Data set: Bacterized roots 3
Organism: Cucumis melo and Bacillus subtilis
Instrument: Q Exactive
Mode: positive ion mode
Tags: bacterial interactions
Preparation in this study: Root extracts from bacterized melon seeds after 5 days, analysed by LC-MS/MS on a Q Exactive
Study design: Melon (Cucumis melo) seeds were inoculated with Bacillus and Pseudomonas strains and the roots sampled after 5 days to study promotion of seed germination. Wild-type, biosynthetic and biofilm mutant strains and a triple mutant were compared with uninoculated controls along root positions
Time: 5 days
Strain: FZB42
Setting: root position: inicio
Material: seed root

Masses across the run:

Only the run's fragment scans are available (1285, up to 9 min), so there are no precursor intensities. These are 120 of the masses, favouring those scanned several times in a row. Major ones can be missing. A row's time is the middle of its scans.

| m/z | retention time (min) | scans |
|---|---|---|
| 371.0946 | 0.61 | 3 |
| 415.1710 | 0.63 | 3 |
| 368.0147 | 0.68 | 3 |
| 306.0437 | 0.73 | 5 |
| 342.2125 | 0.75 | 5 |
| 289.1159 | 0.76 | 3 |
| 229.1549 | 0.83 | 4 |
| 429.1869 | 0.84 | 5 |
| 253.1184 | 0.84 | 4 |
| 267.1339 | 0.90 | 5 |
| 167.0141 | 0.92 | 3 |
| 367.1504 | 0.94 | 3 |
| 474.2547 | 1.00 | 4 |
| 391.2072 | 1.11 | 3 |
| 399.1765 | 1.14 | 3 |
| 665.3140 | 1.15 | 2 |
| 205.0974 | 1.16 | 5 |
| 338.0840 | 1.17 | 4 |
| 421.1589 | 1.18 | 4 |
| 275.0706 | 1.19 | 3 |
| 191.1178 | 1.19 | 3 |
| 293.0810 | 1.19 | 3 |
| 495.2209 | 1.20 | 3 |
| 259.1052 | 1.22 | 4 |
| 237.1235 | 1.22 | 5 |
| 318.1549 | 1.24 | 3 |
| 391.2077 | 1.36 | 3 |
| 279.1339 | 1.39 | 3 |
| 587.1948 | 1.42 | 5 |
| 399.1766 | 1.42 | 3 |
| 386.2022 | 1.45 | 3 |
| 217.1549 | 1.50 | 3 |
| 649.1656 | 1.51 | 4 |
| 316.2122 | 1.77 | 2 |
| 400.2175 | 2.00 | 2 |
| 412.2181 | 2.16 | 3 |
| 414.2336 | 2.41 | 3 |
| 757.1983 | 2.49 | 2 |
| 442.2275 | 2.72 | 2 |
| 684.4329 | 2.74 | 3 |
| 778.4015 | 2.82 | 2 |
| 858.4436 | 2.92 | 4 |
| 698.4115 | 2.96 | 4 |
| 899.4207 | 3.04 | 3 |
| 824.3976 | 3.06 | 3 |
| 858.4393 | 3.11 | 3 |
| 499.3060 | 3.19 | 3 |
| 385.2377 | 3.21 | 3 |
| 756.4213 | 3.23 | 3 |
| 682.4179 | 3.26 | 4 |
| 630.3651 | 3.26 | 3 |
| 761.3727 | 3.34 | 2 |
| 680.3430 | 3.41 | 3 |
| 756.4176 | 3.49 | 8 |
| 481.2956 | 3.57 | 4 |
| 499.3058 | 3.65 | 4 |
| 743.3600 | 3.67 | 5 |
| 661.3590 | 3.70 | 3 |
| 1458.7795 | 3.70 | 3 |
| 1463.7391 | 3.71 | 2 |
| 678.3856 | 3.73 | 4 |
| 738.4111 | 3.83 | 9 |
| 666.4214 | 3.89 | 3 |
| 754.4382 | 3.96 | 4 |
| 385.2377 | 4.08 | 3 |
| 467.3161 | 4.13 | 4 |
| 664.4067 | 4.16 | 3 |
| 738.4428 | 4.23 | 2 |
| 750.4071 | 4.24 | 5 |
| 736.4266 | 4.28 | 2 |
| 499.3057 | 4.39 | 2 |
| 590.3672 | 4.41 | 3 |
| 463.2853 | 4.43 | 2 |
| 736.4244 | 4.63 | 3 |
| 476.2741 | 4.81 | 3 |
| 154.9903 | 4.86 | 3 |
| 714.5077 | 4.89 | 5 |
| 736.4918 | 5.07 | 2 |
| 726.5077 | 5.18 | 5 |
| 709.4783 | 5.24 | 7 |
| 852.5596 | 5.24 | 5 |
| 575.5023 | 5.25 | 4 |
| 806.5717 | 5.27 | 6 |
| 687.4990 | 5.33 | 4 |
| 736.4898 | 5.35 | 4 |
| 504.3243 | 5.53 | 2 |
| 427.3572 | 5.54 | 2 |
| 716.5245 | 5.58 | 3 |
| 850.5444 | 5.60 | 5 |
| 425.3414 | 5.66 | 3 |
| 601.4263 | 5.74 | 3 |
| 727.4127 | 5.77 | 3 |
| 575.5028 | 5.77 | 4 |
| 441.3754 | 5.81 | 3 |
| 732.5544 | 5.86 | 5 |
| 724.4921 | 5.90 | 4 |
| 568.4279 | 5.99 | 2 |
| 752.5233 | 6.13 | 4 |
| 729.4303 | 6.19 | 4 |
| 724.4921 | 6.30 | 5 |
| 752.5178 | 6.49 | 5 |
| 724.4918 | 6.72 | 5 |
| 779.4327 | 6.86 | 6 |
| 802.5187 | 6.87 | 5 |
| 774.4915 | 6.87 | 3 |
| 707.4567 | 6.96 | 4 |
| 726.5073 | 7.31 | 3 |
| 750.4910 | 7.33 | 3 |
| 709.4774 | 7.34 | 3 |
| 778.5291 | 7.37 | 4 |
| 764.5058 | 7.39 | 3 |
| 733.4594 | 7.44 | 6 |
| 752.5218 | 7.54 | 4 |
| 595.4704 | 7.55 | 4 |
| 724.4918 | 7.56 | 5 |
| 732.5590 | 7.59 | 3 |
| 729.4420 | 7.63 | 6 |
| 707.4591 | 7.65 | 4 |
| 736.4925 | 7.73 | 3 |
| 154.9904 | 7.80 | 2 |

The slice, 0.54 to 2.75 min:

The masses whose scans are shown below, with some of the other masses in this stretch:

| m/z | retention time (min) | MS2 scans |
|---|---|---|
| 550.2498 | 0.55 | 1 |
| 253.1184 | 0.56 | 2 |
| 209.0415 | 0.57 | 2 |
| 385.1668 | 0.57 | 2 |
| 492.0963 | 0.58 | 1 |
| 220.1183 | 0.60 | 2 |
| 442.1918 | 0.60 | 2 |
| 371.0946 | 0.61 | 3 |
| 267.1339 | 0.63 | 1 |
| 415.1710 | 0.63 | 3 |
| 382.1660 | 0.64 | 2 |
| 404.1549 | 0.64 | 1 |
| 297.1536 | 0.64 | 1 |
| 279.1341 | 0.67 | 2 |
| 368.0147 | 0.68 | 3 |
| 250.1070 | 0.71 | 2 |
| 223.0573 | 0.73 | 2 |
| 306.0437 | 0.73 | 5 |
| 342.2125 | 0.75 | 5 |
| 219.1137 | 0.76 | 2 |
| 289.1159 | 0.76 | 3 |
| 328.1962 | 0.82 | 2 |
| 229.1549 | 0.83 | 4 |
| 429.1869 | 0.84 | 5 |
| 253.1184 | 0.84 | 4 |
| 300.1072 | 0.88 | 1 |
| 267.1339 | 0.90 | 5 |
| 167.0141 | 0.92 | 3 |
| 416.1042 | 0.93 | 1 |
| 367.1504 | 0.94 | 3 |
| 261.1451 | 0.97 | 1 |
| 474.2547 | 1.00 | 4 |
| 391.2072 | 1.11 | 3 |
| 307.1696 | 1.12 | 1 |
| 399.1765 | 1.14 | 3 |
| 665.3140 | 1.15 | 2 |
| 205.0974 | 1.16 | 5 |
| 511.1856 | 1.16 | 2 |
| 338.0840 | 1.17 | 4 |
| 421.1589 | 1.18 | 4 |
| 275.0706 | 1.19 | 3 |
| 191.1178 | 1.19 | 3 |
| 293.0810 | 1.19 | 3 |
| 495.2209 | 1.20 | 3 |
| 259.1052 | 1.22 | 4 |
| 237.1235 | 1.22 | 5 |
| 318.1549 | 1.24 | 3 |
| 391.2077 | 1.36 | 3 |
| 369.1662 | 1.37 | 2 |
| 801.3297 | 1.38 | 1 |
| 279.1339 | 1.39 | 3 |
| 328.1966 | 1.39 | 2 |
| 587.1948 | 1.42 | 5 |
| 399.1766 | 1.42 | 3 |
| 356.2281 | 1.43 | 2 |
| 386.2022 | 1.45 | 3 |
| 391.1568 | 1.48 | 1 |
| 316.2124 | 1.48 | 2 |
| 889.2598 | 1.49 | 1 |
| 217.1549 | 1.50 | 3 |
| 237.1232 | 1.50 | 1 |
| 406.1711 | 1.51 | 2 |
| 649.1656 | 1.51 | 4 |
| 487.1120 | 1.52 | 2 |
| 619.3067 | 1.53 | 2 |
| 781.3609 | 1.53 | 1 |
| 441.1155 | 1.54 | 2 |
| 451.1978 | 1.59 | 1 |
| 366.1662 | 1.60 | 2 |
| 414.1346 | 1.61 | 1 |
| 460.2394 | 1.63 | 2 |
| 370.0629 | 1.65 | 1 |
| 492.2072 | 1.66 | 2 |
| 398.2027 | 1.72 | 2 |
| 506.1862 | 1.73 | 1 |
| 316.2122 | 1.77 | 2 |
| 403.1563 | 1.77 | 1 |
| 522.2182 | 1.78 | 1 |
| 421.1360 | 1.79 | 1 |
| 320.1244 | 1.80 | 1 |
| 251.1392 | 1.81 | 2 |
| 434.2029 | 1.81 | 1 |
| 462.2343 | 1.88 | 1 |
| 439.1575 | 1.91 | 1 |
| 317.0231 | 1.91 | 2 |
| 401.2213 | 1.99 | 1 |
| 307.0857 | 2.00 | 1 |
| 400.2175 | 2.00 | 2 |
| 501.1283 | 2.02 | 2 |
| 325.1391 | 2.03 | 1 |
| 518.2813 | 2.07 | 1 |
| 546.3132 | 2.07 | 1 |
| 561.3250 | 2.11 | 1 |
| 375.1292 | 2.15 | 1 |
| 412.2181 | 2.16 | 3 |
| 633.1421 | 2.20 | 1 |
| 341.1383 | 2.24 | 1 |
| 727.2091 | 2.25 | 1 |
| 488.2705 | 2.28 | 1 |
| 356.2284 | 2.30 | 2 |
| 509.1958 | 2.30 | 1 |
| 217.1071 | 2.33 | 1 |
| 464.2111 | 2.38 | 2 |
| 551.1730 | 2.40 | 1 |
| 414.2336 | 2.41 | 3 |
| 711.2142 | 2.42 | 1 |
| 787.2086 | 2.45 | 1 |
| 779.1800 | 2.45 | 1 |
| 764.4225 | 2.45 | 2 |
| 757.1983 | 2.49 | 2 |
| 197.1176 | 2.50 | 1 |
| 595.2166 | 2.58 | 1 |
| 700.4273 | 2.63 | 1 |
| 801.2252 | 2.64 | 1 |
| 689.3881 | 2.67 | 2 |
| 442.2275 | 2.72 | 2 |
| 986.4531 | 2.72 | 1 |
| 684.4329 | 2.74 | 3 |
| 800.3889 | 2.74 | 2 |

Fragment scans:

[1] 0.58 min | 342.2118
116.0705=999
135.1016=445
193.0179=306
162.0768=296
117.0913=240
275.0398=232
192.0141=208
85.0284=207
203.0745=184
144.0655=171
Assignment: Low-mass fragments fit 135.1016 C6H15O3+, 117.0913 C6H13O2+, 116.0705 C5H10NO2+, 85.0284 C4H5O2+. No formula scored well. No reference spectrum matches.

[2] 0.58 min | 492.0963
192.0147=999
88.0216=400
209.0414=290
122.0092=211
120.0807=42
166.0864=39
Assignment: Formula candidates: C22H22NO10S+ 0.78. Assuming C22H22NO10S+: assigned ions: 209.0414 C14H9S+, 192.0147 C5H6NO7+. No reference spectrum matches.

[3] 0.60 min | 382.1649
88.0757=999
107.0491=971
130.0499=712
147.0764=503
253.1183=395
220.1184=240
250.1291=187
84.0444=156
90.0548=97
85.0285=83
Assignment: Formula candidates: C14H28N3O7S+ 0.52. Assuming C14H28N3O7S+: fragment formulas: 253.1183 C12H17N2O4+, 250.1291 C10H20NO6+, 220.1184 C9H18NO5+, 147.0764 C5H11N2O3+, 130.0499 C5H8NO3+, 107.0491 C7H7O+, 90.0548 C3H8NO2+, 88.0757 C4H10NO+, 85.0285 C4H5O2+, 84.0444 C4H6NO+. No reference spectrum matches.

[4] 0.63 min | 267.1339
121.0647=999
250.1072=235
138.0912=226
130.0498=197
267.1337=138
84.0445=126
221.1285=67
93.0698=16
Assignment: Likely gamma-glutamyltyramine, NC(CCC(=O)NCCc1ccc(O)cc1)C(=O)O (C13H18N2O4, [M+H]+). Confidence 0.72. Class: Carboxylic acids and derivatives.
Structure candidates for C13H18N2O4 [M+H]+, most likely first: gamma-glutamyltyramine, NC(CCC(=O)NCCc1ccc(O)cc1)C(=O)O: 72% | NC(=O)CCC(NCCc1ccc(O)cc1)C(=O)O: 3% | not listed: 25%
Fragment ions: 84.0445 C4H6NO+ (C9H13NO3 lost) | 121.0647 C8H9O+ (*CCc1ccc(O)cc1) | 130.0498 C5H8NO3+ (*C(=O)CCC(N)C(=O)O) | 138.0912 C8H12NO+ (*NCCc1ccc(O)cc1) | 221.1285 C12H17N2O2+ (CH2O2 lost) | 250.1072 C13H16NO4+ (NH3 lost) | 267.1337 C13H19N2O4+ precursor

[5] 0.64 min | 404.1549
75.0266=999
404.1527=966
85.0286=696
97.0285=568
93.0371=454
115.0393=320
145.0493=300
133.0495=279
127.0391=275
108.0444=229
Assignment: Low-mass fragments fit 127.0391 C6H7O3+, 115.0393 C5H7O3+, 108.0444 C6H6NO+, 97.0285 C5H5O2+, 85.0286 C4H5O2+. No formula scored well. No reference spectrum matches.

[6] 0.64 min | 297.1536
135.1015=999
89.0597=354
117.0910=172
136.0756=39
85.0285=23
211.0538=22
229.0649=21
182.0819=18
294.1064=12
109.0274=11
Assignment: Best ion formula, uncertain: C12H25O8+. Confidence 0.63.
Fragment ions: 89.0597 C4H9O2+ | 117.0910 C6H13O2+ (C6H12O6 lost) | 135.1015 C6H15O3+ (C6H10O5 lost)

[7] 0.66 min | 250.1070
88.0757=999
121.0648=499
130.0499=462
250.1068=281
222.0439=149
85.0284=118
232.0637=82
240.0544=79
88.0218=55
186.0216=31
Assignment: Elutes with scan 4, and together they fit one molecule, C13H18N2O4, as [M+H]+ there and [M+H-NH3]+ here. That would make the ion C13H16NO4+.
Fragment ions: 85.0284 C4H5O2+ (C9H11NO2 lost) | 88.0757 C4H10NO+ (C9H6O3 lost) | 121.0648 C8H9O+ (C5H7NO3 lost) | 130.0499 C5H8NO3+ (C8H8O lost) | 250.1068 C13H16NO4+ precursor

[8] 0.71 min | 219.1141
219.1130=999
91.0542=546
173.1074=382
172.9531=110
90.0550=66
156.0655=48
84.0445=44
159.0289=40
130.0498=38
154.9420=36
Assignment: Best ion formula, uncertain: C12H15N2O2+. This scan alone may not settle the call. Confidence 0.63.
Fragment ions: 84.0445 C4H6NO+ (C8H9NO lost) | 90.0550 C3H8NO2+ (C9H7N lost) | 91.0542 C7H7+ (C5H8N2O2 lost) | 173.1074 C11H13N2+ (CH2O2 lost) | 219.1130 C12H15N2O2+ precursor

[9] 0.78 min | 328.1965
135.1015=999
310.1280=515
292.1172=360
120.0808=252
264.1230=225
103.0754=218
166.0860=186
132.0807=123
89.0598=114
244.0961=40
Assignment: Low-mass fragments fit 135.1015 C6H15O3+, 120.0808 C8H10N+, 103.0754 C5H11O2+, 89.0598 C4H9O2+. Possible markers: 120.0808 (phenylalanine immonium). No formula scored well. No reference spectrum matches.

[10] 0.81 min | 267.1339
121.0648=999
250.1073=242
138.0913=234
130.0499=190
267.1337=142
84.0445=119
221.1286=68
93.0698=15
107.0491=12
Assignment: Likely gamma-glutamyltyramine, NC(CCC(=O)NCCc1ccc(O)cc1)C(=O)O (C13H18N2O4, [M+H]+). Confidence 0.72. Class: Carboxylic acids and derivatives.
Structure candidates for C13H18N2O4 [M+H]+, most likely first: gamma-glutamyltyramine, NC(CCC(=O)NCCc1ccc(O)cc1)C(=O)O: 72% | NC(=O)CCC(NCCc1ccc(O)cc1)C(=O)O: 3% | not listed: 25%
Fragment ions: 84.0445 C4H6NO+ (C9H13NO3 lost) | 121.0648 C8H9O+ (*CCc1ccc(O)cc1) | 130.0499 C5H8NO3+ (*C(=O)CCC(N)C(=O)O) | 138.0913 C8H12NO+ (*NCCc1ccc(O)cc1) | 221.1286 C12H17N2O2+ (CH2O2 lost) | 250.1073 C13H16NO4+ (NH3 lost) | 267.1337 C13H19N2O4+ precursor

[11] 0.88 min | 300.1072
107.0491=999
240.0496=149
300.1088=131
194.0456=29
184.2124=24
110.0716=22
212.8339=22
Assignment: Likely formula C13H17NO7 ([M+H]+, ion C13H18NO7+). Confidence 0.79.
Structure candidates for C13H17NO7 [M+H]+, most likely first: NCc1ccc(OC2OC(C(=O)O)C(O)C(O)C2O)cc1 (in silico): 10% | not listed: 90%
Fragment ions: 107.0491 C7H7O+ (C6H11NO6 lost) | 240.0496 C10H10NO6+ (C3H8O lost) | 300.1088 C13H18NO7+ precursor

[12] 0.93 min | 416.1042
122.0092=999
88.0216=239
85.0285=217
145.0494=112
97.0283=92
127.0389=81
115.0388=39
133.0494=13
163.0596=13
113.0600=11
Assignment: Likely formula C14H25NO9S2 ([M+H]+, ion C14H26NO9S2+). Confidence 0.72. Class: Organooxygen compounds.
Fragment ions: 85.0285 C4H5O2+ | 88.0216 C3H6NS+ | 97.0283 C5H5O2+ | 127.0389 C6H7O3+ | 145.0494 C6H9O4+

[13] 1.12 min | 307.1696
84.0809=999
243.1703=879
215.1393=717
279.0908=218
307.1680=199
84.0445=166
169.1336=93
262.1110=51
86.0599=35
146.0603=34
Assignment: Low-mass fragments fit 169.1336 C9H17N2O+, 84.0809 C5H10N+, 84.0445 C4H6NO+. Possible markers: 84.0809 (lysine or pipecolate immonium), 84.0445 (glutamate or glutamine fragment). Formula candidates: C13H27N2O4S+ 0.16. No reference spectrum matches.

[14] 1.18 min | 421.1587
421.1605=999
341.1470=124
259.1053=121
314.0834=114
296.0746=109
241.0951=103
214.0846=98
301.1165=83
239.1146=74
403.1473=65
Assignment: Mass differences fit H2O to 403.1473, C6H10O5 to 259.1053, C6H12O6 to 241.0951. Formula candidates: C18H26N2NaO8+ 0.27. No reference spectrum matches.

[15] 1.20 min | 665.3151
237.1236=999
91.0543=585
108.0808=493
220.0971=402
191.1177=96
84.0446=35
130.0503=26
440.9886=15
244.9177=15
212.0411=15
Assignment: Low-mass fragments fit 108.0808 C7H10N+, 91.0543 C7H7+. Possible markers: 91.0543 (benzyl or tropylium). Formula candidates: C29H49N2O15+ 0.13. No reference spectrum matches.

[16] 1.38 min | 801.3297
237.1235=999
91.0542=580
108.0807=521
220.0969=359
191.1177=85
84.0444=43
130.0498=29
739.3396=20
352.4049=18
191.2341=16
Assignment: Low-mass fragments fit 108.0807 C7H10N+, 91.0542 C7H7+. Possible markers: 91.0542 (benzyl or tropylium). No formula scored well. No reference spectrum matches.

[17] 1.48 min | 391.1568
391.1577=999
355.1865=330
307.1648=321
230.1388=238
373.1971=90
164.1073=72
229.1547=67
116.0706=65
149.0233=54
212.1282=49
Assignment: The ion is C15H28NaO10+. This ion alone may not settle the call.

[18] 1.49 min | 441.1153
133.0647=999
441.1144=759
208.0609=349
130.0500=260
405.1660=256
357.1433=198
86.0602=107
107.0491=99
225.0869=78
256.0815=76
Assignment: Formula candidates: C19H25N2O6S2+ 0.59; C18H21N2O11+ 0.21. The first would be C19H24N2O6S2 as [M+H]+. Assuming C19H25N2O6S2+: peaks explained: 357.1433 C19H21N2O5+, 225.0869 C10H13N2O4+, 208.0609 C10H10NO4+, 133.0647 C9H9O+, 130.0500 C5H8NO3+, 107.0491 C7H7O+, 86.0602 C4H8NO+. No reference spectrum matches.

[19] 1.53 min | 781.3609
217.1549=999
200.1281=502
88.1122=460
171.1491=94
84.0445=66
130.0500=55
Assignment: Low-mass fragments fit 130.0500 C5H8NO3+, 88.1122 C5H14N+, 84.0445 C4H6NO+. No formula scored well. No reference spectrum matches.

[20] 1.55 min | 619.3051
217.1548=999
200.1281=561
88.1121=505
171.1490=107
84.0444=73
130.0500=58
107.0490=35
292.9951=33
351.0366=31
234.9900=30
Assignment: Low-mass fragments fit 130.0500 C5H8NO3+, 88.1121 C5H14N+, 84.0444 C4H6NO+. No formula scored well. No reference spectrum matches.

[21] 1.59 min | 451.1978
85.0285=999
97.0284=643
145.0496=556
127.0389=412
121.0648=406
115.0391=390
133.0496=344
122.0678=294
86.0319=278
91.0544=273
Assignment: Low-mass fragments fit 127.0389 C6H7O3+, 121.0648 C8H9O+, 115.0391 C5H7O3+, 97.0284 C5H5O2+, 91.0544 C7H7+, 85.0285 C4H5O2+. Possible markers: 91.0544 (benzyl or tropylium). No formula scored well. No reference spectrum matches.

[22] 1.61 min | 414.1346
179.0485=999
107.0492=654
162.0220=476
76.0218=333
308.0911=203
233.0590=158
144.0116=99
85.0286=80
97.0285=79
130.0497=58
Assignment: Tentatively S-(4-Hydroxybenzyl)glutathione, NC(CCC(=O)NC(CSCc1ccc(O)cc1)C(=O)NCC(=O)O)C(=O)O or a related isomer (C17H23N3O7S, [M+H]+). Confidence 0.65. Class: Carboxylic acids and derivatives.
Structure candidates for C17H23N3O7S [M+H]+, most likely first: S-(4-Hydroxybenzyl)glutathione, NC(CCC(=O)NC(CSCc1ccc(O)cc1)C(=O)NCC(=O)O)C(=O)O: 17% | NC(CCC(=O)NC(CSCc1ccccc1O)C(=O)NCC(=O)O)C(=O)O: 3% | not listed: 80%
Fragment ions: 76.0218 C2H6NS+ | 85.0286 C4H5O2+ | 97.0285 C5H5O2+ | 107.0492 C7H7O+ | 130.0497 C5H8NO3+ | 144.0116 C5H6NO2S+ | 162.0220 C5H8NO3S+ | 308.0911 C10H18N3O6S+ (C7H6O lost)

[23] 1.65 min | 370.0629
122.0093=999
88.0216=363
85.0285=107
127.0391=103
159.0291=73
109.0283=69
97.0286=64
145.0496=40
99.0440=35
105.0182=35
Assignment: Likely formula C12H19NO8S2 ([M+H]+, ion C12H20NO8S2+). Confidence 0.90. Class: Organooxygen compounds.
Structure candidates for C12H19NO8S2 [M+H]+, most likely first: CN(C)C(=S)SC1OC(COC(=O)CC(=O)O)C(O)C(O)C1O (in silico): 17% | not listed: 83%
Fragment ions: 85.0285 C4H5O2+ | 88.0216 C3H6NS+ | 97.0286 C5H5O2+ | 109.0283 C6H5O2+ | 127.0391 C6H7O3+

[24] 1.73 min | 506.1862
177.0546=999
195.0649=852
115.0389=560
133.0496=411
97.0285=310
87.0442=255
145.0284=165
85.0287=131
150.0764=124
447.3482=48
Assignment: Likely COc1cc(C=CC(=O)O)ccc1OC1OC(CO)C(O)C(O)C1OC1OCC(O)(CO)C1O or a close isomer (C21H28O13, [M+NH4]+). Confidence 0.89.
Structure candidates for C21H28O13 [M+NH4]+, most likely first: COc1cc(C=CC(=O)O)ccc1OC1OC(CO)C(O)C(O)C1OC1OCC(O)(CO)C1O: 24% | not listed: 76%
Fragment ions: 85.0287 C4H5O2+ | 87.0442 C4H7O2+ | 97.0285 C5H5O2+ | 115.0389 C5H7O3+ | 133.0496 C5H9O4+ | 145.0284 C9H5O2+ | 150.0764 C5H12NO4+ | 177.0546 C10H9O3+ | 195.0649 C10H11O4+

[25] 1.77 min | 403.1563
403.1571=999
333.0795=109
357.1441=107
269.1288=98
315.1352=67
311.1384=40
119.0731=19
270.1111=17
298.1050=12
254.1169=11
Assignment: The ion is C16H28NaO10+. This ion alone may not settle the call.

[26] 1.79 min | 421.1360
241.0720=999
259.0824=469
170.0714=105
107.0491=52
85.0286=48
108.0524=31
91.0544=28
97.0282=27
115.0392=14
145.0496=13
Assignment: Mass differences fit C6H10O5 to 259.0824, C6H12O6 to 241.0720. Formula candidates: C18H21N4O8+ 0.67. The first would be C18H20N4O8 as [M+H]+. Assuming C18H21N4O8+: fragments: 241.0720 C12H9N4O2+, 170.0714 C10H8N3+, 107.0491 C7H7O+, 85.0286 C4H5O2+. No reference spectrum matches.

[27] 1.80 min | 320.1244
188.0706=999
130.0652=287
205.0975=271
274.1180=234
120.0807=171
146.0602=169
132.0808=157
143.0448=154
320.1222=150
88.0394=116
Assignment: Tentatively aspartyltryptophan, NC(CC(=O)O)C(=O)NC(Cc1c[nH]c2ccccc12)C(=O)O or a related isomer (C15H17N3O5, [M+H]+). Confidence 0.55. Class: Carboxylic acids and derivatives.
Fragment ions: 88.0394 C3H6NO2+ | 120.0807 C8H10N+ | 130.0652 C9H8N+ (C6H10N2O5 lost) | 132.0808 C9H10N+ (C6H8N2O5 lost) | 143.0448 C5H7N2O3+ (C10H11NO2 lost) | 146.0602 C9H8NO+ (C6H10N2O4 lost) | 188.0706 C11H10NO2+ (C4H8N2O3 lost) | 205.0975 C11H13N2O2+ (C4H5NO3 lost) | 274.1180 C14H16N3O3+ (CH2O2 lost) | 320.1222 C15H18N3O5+ precursor

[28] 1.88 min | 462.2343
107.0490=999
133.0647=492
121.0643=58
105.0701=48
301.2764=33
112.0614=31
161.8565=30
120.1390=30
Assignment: Best ion formula, uncertain: C21H36NO10+. This scan alone may not settle the call. Confidence 0.75.
Fragment ions: 105.0701 C8H9+ | 107.0490 C7H7O+ | 121.0643 C8H9O+ | 133.0647 C9H9O+

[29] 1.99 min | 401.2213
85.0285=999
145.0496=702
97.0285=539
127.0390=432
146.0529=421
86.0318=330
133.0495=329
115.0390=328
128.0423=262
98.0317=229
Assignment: Likely formula C16H30O10 ([M+NH4]+, ion C16H34NO10+). Confidence 0.88. Class: Fatty Acyls. The selected precursor is its M+1 isotope peak.

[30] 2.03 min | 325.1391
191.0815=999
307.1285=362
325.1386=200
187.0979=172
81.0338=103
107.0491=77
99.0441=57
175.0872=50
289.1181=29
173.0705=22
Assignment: Tentatively Quinoxalinedione + 2Methyl +, Cc1cc2[nH]c(=O)c(=O)n(CC(O)C(O)C(O)CO)c2cc1C (C15H20N2O6, [M+H]+). This scan alone may not settle the call. Confidence 0.52.
Structure candidates for C15H20N2O6 [M+H]+, most likely first: Quinoxalinedione + 2Methyl +, Cc1cc2[nH]c(=O)c(=O)n(CC(O)C(O)C(O)CO)c2cc1C: 52% | not listed: 48%
Fragment ions: 81.0338 C5H5O+ | 99.0441 C5H7O2+ | 107.0491 C7H7O+ | 175.0872 C10H11N2O+ (C5H10O5 lost) | 191.0815 C10H11N2O2+ (C5H10O4 lost) | 307.1285 C15H19N2O5+ (H2O lost) | 325.1386 C15H21N2O6+ precursor

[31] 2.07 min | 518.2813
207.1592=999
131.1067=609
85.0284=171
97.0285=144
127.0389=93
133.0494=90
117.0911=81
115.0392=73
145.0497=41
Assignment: Formula candidates: C21H44NO13+ 0.62. The first would be C21H40O13 as [M+NH4]+. Assuming C21H44NO13+: peaks explained: 207.1592 C10H23O4+, 145.0497 C6H9O4+, 133.0494 C5H9O4+, 131.1067 C7H15O2+, 127.0389 C6H7O3+, 117.0911 C6H13O2+, 115.0392 C5H7O3+, 97.0285 C5H5O2+, 85.0284 C4H5O2+. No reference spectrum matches.

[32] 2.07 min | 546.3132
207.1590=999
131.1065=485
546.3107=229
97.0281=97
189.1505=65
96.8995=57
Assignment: Formula candidates: C23H48NO13+ 0.39. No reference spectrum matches.

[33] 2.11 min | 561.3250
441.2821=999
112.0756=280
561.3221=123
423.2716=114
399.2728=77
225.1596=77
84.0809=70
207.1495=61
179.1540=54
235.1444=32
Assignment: Low-mass fragments fit 84.0809 C5H10N+. No formula scored well. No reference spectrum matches.

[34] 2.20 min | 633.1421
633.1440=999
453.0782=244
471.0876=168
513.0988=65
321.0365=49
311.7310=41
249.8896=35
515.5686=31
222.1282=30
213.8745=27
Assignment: Tentatively Lutonarin, O=c1cc(-c2ccc(O)c(O)c2)oc2cc(OC3OC(CO)C(O)C(O)C3O)c(C3OC(CO)C(O)C(O)C3O)c(O)c12 or a related isomer (C27H30O16, [M+Na]+). Confidence 0.52. Class: Flavonoids.
Structure candidates for C27H30O16 [M+Na]+, most likely first: Lutonarin, O=c1cc(-c2ccc(O)c(O)c2)oc2cc(OC3OC(CO)C(O)C(O)C3O)c(C3OC(CO)C(O)C(O)C3O)c(O)c12: 19% | Meloside L, O=c1cc(-c2ccc(O)c(O)c2)oc2cc(O)c(C3OC(CO)C(O)C(O)C3OC3OC(CO)C(O)C(O)C3O)c(O)c12: 6% | 2''-O-Galactopyranosylorientin, O=c1cc(-c2ccc(O)c(O)c2)oc2c(C3OC(CO)C(O)C(O)C3OC3OC(CO)C(O)C(O)C3O)c(O)cc(O)c12: 4% | not listed: 71%
Fragment ions: 321.0365 C16H10NaO6+ | 453.0782 C21H18NaO10+ (C6H12O6 lost) | 513.0988 C23H22NaO12+ (C4H8O4 lost) | 633.1440 C27H30NaO16+ precursor

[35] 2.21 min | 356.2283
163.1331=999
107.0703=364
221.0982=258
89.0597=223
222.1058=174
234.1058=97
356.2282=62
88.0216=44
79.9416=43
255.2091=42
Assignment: Best ion formula, uncertain: C15H34NO8+. This scan alone may not settle the call. Confidence 0.72.
Fragment ions: 89.0597 C4H9O2+ | 107.0703 C4H11O3+ | 163.1331 C8H19O3+ (C7H15NO5 lost) | 356.2282 C15H34NO8+ precursor

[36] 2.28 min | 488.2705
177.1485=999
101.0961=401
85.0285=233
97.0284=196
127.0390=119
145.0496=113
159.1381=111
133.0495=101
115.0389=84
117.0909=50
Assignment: Best ion formula, uncertain: C20H42NO12+. Confidence 0.70.
Fragment ions: 85.0285 C4H5O2+ | 97.0284 C5H5O2+ | 101.0961 C6H13O+ | 115.0389 C5H7O3+ | 117.0909 C6H13O2+ | 127.0390 C6H7O3+ | 133.0495 C5H9O4+ | 145.0496 C6H9O4+ | 159.1381 C9H19O2+ | 177.1485 C9H21O3+

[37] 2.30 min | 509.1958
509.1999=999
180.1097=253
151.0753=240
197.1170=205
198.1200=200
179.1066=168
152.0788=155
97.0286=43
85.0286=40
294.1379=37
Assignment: Low-mass fragments fit 97.0286 C5H5O2+, 85.0286 C4H5O2+. No formula scored well. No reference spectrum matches.

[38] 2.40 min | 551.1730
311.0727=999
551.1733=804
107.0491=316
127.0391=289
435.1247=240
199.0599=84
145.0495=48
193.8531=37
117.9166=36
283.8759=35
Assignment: Likely formula C24H32O13 ([M+Na]+, ion C24H32NaO13+). Confidence 0.87.
Fragment ions: 107.0491 C7H7O+ | 127.0391 C6H7O3+ | 145.0495 C6H9O4+ | 199.0599 C9H11O5+ | 311.0727 C12H16NaO8+ | 435.1247 C19H24NaO10+ (C5H8O3 lost) | 551.1733 C24H32NaO13+ precursor

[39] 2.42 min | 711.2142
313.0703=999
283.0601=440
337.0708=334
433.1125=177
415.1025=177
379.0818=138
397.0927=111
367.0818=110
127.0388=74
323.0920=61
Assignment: Tentatively CC1OC(OC2C(c3c(OC4OCC(O)C(O)C4O)cc4oc(-c5ccc(O)cc5)cc(=O)c4c3O)OC(CO)C(O)C2O)C(O)C(O)C1O or a related isomer (C32H38O18, [M+H]+). Confidence 0.53. Class: Flavonoids.
Fragment ions: 127.0388 C6H7O3+ | 283.0601 C16H11O5+ | 313.0703 C17H13O6+ | 323.0920 C19H15O5+ | 337.0708 C19H13O6+ | 367.0818 C20H15O7+ | 379.0818 C21H15O7+ | 397.0927 C21H17O8+ | 415.1025 C21H19O9+ | 433.1125 C21H21O10+

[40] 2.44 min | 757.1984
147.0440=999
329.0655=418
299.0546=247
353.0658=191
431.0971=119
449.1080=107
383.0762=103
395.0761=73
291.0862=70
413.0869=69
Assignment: Isoorientin 2''-[p-coumaroyl-(->6)-glucoside], O=C(C=Cc1ccc(O)cc1)OCC1OC(OC2C(c3c(O)cc4oc(-c5ccc(O)c(O)c5)cc(=O)c4c3O)OC(CO)C(O)C2O)C(O)C(O)C1O or a close isomer (C36H36O18, [M+H]+). Confidence 0.99. Class: Flavonoids.
Structure candidates for C36H36O18 [M+H]+, most likely first: Isoorientin 2''-[p-coumaroyl-(->6)-glucoside], O=C(C=Cc1ccc(O)cc1)OCC1OC(OC2C(c3c(O)cc4oc(-c5ccc(O)c(O)c5)cc(=O)c4c3O)OC(CO)C(O)C2O)C(O)C(O)C1O: 10% | O=C(C=Cc1ccc(O)cc1)OCC1OC(Oc2cc3oc(-c4ccc(O)c(O)c4)cc(=O)c3c(O)c2C2OC(CO)C(O)C(O)C2O)C(O)C(O)C1O (in silico): 7% | not listed: 83%
Fragment ions: 147.0440 C9H7O2+ | 291.0862 C15H15O6+ | 299.0546 C16H11O6+ | 329.0655 C17H13O7+ | 353.0658 C19H13O7+ | 383.0762 C20H15O8+ | 395.0761 C21H15O8+ | 413.0869 C21H17O9+ | 431.0971 C21H19O10+ | 449.1080 C21H21O11+

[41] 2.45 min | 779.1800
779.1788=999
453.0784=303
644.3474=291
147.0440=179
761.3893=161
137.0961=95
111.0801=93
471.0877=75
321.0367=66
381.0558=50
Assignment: Comes out with scan 40, and the two masses fit one molecule, C36H36O18, as [M+H]+ there and [M+Na]+ here. That would make the ion C36H36NaO18+.
Structure candidates for C36H36O18 [M+Na]+, most likely first: Isoorientin 2''-[p-coumaroyl-(->6)-glucoside], O=C(C=Cc1ccc(O)cc1)OCC1OC(OC2C(c3c(O)cc4oc(-c5ccc(O)c(O)c5)cc(=O)c4c3O)OC(CO)C(O)C2O)C(O)C(O)C1O: 15% | not listed: 85%
Fragment ions: 111.0801 C7H11O+ | 137.0961 C9H13O+ | 147.0440 C9H7O2+ | 321.0367 C16H10NaO6+ | 453.0784 C21H18NaO10+ | 471.0877 C21H20NaO11+ | 779.1788 C36H36NaO18+ precursor

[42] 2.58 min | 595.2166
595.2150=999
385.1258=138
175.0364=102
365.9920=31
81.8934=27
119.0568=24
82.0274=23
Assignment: Likely formula C30H36O11 ([M+Na]+, ion C30H36NaO11+). This scan alone may not settle the call. Confidence 0.90.
Structure candidates for C30H36O11 [M+Na]+, most likely first: COc1cc(C(O)C(CO)Oc2ccc(C(O)C(CO)Oc3ccc(C=CCO)cc3OC)cc2OC)ccc1O (in silico): 10% | COc1cc(C(O)C(CO)Oc2c(OC)cc(C3Oc4c(O)cc(CCCO)cc4C3CO)cc2OC)ccc1O (in silico): 5% | COc1cc(C(O)C(CO)Oc2ccc(C3OC(c4ccc(O)c(OC)c4)C(CO)C3CO)cc2OC)ccc1O: 3% | not listed: 82%
Fragment ions: 175.0364 C8H8NaO3+ | 385.1258 C19H22NaO7+ | 595.2150 C30H36NaO11+ precursor

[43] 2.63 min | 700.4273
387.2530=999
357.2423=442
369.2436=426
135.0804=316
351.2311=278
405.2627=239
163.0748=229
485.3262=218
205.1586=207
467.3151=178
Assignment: Low-mass fragments fit 135.0804 C9H11O+. No formula scored well. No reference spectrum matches.

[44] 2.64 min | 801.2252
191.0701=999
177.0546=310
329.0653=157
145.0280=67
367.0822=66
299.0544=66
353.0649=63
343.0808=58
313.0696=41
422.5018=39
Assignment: Best ion formula, uncertain: C38H41O19+. Confidence 0.81. Class: Flavonoids.
Fragment ions: 145.0280 C9H5O2+ | 177.0546 C10H9O3+ | 191.0701 C11H11O3+ | 299.0544 C16H11O6+ | 313.0696 C17H13O6+ | 329.0653 C17H13O7+ | 343.0808 C18H15O7+ | 353.0649 C19H13O7+ | 367.0822 C20H15O7+

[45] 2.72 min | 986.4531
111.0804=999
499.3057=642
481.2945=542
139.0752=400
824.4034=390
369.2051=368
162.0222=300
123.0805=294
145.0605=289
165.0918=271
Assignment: Low-mass fragments fit 165.0918 C10H13O2+, 145.0605 C5H9N2O3+, 123.0805 C8H11O+, 111.0804 C7H11O+. No formula scored well. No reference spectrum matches.

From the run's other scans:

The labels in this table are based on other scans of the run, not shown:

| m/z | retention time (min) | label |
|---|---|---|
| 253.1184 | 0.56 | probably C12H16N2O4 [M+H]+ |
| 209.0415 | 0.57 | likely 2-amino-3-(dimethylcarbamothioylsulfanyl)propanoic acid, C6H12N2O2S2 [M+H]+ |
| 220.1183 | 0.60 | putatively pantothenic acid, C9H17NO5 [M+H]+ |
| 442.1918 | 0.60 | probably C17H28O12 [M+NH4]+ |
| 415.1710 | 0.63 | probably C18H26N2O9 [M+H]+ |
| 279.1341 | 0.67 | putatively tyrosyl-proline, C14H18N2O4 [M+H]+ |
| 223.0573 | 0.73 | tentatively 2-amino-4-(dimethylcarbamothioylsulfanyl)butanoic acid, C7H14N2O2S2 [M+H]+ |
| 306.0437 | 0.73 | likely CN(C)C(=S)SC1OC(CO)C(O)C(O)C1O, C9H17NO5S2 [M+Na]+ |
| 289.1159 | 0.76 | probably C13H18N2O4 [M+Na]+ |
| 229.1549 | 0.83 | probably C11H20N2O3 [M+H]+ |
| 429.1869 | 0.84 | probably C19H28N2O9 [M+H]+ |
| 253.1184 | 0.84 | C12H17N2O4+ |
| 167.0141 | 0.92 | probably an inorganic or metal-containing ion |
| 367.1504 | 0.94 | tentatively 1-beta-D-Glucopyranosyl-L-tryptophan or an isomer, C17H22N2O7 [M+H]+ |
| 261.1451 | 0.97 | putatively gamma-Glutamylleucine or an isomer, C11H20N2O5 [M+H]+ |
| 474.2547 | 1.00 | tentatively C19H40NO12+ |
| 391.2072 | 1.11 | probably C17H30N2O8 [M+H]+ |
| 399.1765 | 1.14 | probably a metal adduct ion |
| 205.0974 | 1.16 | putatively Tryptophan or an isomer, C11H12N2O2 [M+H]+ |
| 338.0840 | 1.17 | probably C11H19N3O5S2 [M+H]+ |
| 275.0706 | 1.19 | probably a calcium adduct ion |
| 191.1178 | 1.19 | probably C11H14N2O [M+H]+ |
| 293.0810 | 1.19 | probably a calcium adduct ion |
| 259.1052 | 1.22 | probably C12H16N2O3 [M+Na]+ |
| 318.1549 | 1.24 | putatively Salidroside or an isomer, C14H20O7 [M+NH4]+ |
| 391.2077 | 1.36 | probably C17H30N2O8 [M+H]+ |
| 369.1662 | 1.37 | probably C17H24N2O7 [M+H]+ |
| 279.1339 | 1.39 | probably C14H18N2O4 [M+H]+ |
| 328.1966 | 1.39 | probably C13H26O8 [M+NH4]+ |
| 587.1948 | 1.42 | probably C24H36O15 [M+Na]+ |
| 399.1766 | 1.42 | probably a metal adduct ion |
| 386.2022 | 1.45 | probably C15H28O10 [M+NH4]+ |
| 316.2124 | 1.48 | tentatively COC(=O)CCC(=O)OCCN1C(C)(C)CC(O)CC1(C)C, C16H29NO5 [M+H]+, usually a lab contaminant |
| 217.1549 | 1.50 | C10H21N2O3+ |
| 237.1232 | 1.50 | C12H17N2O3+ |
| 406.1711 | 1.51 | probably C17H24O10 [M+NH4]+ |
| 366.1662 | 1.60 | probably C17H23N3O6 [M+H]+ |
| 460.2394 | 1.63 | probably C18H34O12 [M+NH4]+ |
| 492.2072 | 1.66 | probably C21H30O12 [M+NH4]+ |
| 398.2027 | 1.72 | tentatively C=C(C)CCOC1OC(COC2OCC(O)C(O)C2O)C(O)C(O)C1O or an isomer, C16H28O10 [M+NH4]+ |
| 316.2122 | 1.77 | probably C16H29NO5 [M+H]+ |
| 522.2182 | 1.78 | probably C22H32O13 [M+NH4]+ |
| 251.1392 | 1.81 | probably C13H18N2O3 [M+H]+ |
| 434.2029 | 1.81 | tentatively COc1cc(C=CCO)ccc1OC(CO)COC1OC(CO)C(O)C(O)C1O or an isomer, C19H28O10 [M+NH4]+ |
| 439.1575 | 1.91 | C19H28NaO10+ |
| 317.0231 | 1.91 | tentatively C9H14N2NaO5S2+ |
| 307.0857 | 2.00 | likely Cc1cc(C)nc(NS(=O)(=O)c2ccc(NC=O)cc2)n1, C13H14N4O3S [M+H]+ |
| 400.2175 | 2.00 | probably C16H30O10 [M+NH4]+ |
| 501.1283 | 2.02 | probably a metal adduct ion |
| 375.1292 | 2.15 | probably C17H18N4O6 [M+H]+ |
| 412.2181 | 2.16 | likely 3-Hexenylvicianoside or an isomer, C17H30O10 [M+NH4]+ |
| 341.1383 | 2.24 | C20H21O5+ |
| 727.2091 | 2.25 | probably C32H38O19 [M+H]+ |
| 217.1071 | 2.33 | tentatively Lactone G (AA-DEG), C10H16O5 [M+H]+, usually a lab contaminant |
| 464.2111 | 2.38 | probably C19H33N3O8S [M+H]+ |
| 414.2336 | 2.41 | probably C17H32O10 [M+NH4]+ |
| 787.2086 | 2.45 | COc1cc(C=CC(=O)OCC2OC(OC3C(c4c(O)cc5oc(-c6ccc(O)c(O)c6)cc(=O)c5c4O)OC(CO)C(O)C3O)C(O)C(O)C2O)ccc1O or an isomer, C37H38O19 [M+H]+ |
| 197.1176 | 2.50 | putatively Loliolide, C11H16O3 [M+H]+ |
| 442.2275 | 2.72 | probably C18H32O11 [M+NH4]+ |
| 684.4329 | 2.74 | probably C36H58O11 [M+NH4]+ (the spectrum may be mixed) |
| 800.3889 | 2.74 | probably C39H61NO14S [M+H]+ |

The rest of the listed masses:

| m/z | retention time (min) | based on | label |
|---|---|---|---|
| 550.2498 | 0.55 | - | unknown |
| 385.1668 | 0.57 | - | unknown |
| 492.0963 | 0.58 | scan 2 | unknown |
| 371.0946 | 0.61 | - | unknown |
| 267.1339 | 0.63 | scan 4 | likely gamma-glutamyltyramine, C13H18N2O4 [M+H]+ |
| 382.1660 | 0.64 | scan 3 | unknown |
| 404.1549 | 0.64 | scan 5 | unknown |
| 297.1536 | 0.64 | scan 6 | tentatively C12H25O8+ |
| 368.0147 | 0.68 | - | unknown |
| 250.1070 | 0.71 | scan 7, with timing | probably [M+H-NH3]+ of the molecule that gives 267.1339 (likely gamma-glutamyltyramine) |
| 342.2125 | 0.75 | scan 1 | unknown |
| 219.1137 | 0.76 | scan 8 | tentatively C12H15N2O2+ |
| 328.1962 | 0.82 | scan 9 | unknown |
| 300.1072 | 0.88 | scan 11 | probably C13H17NO7 [M+H]+ |
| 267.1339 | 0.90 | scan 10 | likely gamma-glutamyltyramine, C13H18N2O4 [M+H]+ |
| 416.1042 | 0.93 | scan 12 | probably C14H25NO9S2 [M+H]+ |
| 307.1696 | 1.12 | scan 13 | unknown |
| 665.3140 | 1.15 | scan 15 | unknown |
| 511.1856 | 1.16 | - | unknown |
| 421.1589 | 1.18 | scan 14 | unknown |
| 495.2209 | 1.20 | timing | probably [2M+Na]+ of the molecule that gives 259.1052 (C12H16N2O3) |
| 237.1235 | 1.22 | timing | probably [M+H]+ of the molecule that gives 259.1052 (C12H16N2O3) |
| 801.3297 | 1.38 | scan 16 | unknown |
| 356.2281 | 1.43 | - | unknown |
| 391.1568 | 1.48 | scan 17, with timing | probably [M+Na]+ of the molecule that gives 386.2022 (C15H28O10) |
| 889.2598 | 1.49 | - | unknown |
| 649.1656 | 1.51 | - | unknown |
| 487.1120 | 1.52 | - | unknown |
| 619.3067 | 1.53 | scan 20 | unknown |
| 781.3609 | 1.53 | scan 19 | unknown |
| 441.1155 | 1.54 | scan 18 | unknown |
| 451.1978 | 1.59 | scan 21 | unknown |
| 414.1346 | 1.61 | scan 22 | tentatively S-(4-Hydroxybenzyl)glutathione or an isomer, C17H23N3O7S [M+H]+ |
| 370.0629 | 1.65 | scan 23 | probably C12H19NO8S2 [M+H]+ |
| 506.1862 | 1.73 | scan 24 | likely COc1cc(C=CC(=O)O)ccc1OC1OC(CO)C(O)C(O)C1OC1OCC(O)(CO)C1O or an isomer, C21H28O13 [M+NH4]+ |
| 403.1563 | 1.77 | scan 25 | probably C16H28NaO10+ |
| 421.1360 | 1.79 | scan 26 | unknown |
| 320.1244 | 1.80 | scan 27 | tentatively aspartyltryptophan or an isomer, C15H17N3O5 [M+H]+ |
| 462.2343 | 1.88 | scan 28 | tentatively C21H36NO10+ |
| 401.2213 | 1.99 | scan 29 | perhaps an isotope peak of C16H34NO10+ |
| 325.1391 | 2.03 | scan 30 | tentatively Quinoxalinedione + 2Methyl +, C15H20N2O6 [M+H]+ |
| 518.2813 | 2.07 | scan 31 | unknown |
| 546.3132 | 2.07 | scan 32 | unknown |
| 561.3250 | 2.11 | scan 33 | unknown |
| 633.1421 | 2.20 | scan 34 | tentatively Lutonarin or an isomer, C27H30O16 [M+Na]+ |
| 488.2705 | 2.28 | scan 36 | tentatively C20H42NO12+ |
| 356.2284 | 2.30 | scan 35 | tentatively C15H34NO8+ |
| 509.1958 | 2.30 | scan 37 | unknown |
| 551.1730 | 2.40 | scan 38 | probably C24H32O13 [M+Na]+ |
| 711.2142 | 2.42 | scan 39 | tentatively CC1OC(OC2C(c3c(OC4OCC(O)C(O)C4O)cc4oc(-c5ccc(O)cc5)cc(=O)c4c3O)OC(CO)C(O)C2O)C(O)C(O)C1O or an isomer, C32H38O18 [M+H]+ |
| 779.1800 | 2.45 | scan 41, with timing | probably [M+Na]+ of the molecule that gives 757.1983 (C36H36O18) |
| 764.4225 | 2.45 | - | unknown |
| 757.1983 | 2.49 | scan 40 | Isoorientin 2''-[p-coumaroyl-(->6)-glucoside] or an isomer, C36H36O18 [M+H]+ |
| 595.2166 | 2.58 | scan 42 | probably C30H36O11 [M+Na]+ |
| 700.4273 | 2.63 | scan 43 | unknown |
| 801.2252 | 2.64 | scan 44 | tentatively C38H41O19+ |
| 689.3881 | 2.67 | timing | probably [M+Na]+ of the molecule that gives 684.4329 (C36H58O11) |
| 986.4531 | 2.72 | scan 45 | unknown |

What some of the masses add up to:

- At 0.63 min, 2 masses probably come from one molecule, likely gamma-glutamyltyramine (C13H18N2O4): 267.1339 [M+H]+ and 250.1070 [M+H-NH3]+.
- At 1.22 min, 3 masses probably come from one molecule, C12H16N2O3: 259.1052 [M+Na]+, 237.1235 [M+H]+ and 495.2209 [2M+Na]+.
- At 1.45 min, 2 masses probably come from one molecule, C15H28O10: 386.2022 [M+NH4]+ and 391.1568 [M+Na]+.
- At 2.49 min, 2 masses probably come from one molecule, Isoorientin 2''-[p-coumaroyl-(->6)-glucoside] or an isomer (C36H36O18): 757.1983 [M+H]+ and 779.1800 [M+Na]+.
- At 2.74 min, 2 masses probably come from one molecule, C36H58O11: 684.4329 [M+NH4]+ and 689.3881 [M+Na]+.